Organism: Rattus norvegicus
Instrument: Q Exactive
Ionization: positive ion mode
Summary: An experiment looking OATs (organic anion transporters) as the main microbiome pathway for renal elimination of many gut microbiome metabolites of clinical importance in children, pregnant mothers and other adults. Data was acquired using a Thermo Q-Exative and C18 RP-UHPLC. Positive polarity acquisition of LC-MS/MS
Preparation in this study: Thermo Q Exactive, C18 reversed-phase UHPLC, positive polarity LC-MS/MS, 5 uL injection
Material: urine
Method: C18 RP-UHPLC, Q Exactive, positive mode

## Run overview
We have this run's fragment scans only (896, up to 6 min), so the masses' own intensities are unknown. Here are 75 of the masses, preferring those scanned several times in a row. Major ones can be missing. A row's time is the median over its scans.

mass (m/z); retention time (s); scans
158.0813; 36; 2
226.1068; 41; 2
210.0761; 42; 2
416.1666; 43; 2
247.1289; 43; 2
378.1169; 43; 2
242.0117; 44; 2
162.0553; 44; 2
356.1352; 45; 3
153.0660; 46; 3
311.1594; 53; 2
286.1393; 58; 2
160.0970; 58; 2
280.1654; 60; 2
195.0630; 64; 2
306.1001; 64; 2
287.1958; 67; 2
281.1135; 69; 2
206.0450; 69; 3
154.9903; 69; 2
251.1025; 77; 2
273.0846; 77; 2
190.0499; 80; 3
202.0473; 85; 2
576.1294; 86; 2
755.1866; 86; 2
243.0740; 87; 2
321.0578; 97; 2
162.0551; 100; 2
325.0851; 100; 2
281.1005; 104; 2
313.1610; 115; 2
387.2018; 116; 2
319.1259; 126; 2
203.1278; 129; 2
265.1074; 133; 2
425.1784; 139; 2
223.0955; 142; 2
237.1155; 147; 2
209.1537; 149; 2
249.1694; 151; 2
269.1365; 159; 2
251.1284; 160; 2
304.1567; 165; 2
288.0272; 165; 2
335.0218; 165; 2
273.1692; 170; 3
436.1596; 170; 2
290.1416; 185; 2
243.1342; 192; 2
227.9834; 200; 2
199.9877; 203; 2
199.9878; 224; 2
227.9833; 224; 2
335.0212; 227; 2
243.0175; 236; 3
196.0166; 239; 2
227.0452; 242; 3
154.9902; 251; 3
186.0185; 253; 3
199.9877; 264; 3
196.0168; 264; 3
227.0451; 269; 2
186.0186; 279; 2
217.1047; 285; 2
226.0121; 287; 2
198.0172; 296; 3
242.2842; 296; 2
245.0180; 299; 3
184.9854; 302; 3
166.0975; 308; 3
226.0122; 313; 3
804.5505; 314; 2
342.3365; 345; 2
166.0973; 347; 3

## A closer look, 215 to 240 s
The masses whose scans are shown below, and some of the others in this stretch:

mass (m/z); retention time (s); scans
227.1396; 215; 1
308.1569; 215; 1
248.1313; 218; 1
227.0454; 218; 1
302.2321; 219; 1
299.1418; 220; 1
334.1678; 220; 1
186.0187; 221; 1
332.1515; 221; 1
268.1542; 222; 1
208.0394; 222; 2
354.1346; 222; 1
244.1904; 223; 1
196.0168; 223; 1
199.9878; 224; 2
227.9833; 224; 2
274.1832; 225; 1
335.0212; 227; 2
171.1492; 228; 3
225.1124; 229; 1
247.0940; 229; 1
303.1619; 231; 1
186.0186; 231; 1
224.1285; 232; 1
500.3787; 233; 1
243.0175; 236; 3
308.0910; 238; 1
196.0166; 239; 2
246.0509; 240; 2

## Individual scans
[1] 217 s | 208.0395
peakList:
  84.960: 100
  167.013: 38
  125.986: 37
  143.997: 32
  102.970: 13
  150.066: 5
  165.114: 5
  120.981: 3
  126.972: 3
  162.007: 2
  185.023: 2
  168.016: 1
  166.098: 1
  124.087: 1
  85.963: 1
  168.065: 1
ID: Reads as calcium adduct ion (CaC7H10N3O2+).

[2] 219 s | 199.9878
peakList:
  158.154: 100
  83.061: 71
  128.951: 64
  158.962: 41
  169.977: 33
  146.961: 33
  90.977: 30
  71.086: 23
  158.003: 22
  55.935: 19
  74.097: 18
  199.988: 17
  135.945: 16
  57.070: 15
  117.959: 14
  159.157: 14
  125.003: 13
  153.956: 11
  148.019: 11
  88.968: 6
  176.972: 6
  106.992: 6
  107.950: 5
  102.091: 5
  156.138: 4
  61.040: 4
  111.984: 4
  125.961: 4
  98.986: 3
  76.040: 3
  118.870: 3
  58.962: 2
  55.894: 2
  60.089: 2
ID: Reads as iron adduct ion (FeC5H8N2O3+).

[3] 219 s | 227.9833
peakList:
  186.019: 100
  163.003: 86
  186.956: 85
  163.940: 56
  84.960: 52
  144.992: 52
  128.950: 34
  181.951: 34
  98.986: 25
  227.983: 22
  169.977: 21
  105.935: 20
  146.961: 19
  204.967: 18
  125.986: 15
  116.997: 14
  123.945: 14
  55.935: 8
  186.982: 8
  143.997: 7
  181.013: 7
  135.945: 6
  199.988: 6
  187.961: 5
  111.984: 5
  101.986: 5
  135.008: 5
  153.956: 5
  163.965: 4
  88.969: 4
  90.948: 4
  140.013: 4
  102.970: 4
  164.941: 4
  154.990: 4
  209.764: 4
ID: Reads as inorganic or metal-containing ion.

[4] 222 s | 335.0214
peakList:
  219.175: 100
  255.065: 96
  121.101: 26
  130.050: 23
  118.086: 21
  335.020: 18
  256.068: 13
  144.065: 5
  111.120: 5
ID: Tentative composition C15H11O7S+. This scan alone may not settle the call. Some main peaks are unassigned, so the spectrum may be mixed.

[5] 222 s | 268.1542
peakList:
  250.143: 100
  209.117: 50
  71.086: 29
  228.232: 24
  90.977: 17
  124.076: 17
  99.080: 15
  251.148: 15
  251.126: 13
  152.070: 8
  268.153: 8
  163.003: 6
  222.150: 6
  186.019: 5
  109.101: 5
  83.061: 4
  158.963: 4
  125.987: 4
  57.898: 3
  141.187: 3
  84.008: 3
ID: Composition C14H22NO4+; not identified further.
Annotated peaks:
- 71.086 C5H11+
- 99.080 C6H11O+
- 109.101 C8H13+
- 124.076 C7H10NO+
- 152.070 C8H10NO2+
- 209.117 C12H17O3+
- 250.143 C14H20NO3+
- 268.153 C14H22NO4+ (precursor)

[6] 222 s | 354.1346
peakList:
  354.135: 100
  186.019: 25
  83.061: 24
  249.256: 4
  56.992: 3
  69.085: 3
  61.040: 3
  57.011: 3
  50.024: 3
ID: Composition C15H25NNaO5S+; not identified further. Another ion of the same compound would help confirm this.

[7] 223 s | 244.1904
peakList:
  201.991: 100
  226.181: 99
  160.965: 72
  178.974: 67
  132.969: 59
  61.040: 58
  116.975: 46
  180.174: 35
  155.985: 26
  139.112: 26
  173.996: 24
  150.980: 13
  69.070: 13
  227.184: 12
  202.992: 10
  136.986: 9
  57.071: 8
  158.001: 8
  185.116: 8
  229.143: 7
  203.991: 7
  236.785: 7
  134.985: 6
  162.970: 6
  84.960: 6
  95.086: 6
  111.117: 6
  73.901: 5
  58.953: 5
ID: C13H26NO3+; most likely C13H25NO3 as [M+H]+. No structure assigned. Some main peaks are unassigned, so the spectrum may be mixed.

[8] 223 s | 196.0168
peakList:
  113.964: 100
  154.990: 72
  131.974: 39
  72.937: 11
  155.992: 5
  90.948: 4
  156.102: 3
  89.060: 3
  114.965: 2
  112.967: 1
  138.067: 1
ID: Reads as inorganic or metal-containing ion.

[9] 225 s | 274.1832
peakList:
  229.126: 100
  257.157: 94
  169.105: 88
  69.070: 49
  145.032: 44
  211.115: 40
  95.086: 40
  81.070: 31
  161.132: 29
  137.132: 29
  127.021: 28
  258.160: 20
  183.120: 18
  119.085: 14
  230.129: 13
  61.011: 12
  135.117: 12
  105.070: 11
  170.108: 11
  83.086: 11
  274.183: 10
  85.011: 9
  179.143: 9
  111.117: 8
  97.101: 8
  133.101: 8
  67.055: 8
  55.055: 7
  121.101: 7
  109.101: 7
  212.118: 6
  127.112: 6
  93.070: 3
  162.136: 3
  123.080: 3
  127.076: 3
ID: Composition C14H28NO2S+; not identified further.
Annotated peaks:
- 55.055 C4H7+
- 61.011 C2H5S+
- 67.055 C5H7+
- 69.070 C5H9+
- 81.070 C6H9+
- 83.086 C6H11+
- 85.011 C4H5S+
- 95.086 C7H11+
- 97.101 C7H13+
- 105.070 C8H9+
- 109.101 C8H13+
- 111.117 C8H15+
- 119.085 C9H11+
- 121.101 C9H13+
- 127.021 C6H7OS+
- 127.112 C8H15O+
- 133.101 C10H13+
- 135.117 C10H15+
- 137.132 C10H17+
- 145.032 C6H9O2S+
- 161.132 C12H17+
- 169.105 C10H17S+
- 179.143 C12H19O+
- 183.120 C11H19S+
- 211.115 C12H19OS+
- 229.126 C12H21O2S+
- 257.157 C14H25O2S+
- 274.183 C14H28NO2S+ (precursor)

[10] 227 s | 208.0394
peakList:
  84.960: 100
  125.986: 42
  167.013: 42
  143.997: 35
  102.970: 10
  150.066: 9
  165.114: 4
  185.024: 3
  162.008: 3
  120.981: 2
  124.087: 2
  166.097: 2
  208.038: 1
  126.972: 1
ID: Reads as calcium adduct ion (CaC7H10N3O2+).

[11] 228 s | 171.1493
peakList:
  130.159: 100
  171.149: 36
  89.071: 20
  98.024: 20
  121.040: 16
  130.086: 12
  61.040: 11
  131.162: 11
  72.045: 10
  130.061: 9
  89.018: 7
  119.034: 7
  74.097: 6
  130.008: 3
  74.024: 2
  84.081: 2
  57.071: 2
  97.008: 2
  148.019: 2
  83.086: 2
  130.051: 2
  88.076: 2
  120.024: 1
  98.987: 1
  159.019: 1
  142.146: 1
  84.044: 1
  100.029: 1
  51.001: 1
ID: Tentative composition C9H19N2O+. The call may need more than this one scan. Some main peaks are unassigned, so the spectrum may be mixed.

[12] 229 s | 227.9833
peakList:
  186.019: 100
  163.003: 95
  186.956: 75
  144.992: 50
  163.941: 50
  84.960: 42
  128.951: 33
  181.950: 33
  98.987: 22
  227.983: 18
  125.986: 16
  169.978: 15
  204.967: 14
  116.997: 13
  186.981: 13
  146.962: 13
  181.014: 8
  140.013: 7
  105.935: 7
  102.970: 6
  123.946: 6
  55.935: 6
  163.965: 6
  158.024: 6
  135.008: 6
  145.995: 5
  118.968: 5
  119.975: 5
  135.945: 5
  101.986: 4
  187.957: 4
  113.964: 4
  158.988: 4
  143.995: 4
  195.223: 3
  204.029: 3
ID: Reads as inorganic or metal-containing ion.

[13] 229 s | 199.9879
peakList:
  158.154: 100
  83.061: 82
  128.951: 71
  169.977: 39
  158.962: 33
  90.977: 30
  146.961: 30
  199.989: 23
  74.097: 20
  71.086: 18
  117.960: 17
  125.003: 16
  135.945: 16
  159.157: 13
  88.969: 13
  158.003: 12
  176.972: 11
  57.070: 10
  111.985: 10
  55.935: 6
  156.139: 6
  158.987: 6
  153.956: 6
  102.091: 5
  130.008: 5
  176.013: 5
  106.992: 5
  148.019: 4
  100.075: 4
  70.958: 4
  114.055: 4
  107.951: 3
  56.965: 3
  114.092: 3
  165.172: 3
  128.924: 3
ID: Reads as iron adduct ion (FeC5H8N2O3+). This scan alone may not settle the call.

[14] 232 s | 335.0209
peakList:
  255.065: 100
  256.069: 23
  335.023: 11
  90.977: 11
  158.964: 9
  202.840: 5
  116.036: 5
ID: Tentative composition C15H11O7S+. This scan alone may not settle the call.
Annotated peaks:
- 255.065 C15H11O4+
- 335.023 C15H11O7S+ (precursor)

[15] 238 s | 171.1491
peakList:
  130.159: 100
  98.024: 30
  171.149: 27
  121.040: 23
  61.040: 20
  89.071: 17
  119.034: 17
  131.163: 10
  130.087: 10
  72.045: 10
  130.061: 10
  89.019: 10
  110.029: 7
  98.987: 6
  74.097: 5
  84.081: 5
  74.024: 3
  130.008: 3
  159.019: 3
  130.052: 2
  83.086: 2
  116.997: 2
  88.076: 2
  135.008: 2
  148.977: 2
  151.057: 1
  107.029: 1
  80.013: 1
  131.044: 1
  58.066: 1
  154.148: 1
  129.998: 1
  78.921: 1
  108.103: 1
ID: Tentative composition C9H19N2O+. The call may need more than this one scan. Some main peaks are unassigned, so the spectrum may be mixed.

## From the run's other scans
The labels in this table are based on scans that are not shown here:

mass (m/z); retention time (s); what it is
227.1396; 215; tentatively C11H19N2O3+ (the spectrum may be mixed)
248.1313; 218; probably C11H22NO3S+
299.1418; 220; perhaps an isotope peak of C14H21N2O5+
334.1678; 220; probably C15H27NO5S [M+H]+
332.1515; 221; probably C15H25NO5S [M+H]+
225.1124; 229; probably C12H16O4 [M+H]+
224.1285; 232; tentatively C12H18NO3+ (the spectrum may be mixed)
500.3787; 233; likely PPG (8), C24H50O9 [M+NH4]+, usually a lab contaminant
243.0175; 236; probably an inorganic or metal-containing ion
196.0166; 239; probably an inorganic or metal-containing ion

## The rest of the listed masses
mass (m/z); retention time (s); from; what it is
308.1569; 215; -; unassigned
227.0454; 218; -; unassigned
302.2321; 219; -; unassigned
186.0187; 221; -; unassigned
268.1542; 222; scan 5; C14H22NO4+
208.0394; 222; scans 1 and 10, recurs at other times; probably a calcium adduct ion (perhaps background, or a peak's tail)
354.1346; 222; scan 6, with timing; probably [M+Na]+ of the molecule that gives 332.1515 (C15H25NO5S)
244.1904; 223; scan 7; probably C13H25NO3 [M+H]+ (the spectrum may be mixed)
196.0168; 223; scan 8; probably an inorganic or metal-containing ion
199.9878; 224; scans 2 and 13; probably an iron adduct ion
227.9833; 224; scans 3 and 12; probably an inorganic or metal-containing ion
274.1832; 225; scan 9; C14H28NO2S+
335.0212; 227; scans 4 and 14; tentatively C15H11O7S+ (the spectrum may be mixed)
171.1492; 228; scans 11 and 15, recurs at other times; tentatively C9H19N2O+ (the spectrum may be mixed) (perhaps background, or a peak's tail)
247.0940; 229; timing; probably [M+Na]+ of the molecule that gives 225.1124 (C12H16O4)
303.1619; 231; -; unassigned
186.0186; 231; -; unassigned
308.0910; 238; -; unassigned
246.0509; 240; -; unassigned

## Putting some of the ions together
- At 221 s, 2 masses probably come from one molecule, C15H25NO5S: 332.1515 [M+H]+ and 354.1346 [M+Na]+.
- At 229 s, 2 masses probably come from one molecule, C12H16O4: 225.1124 [M+H]+ and 247.0940 [M+Na]+.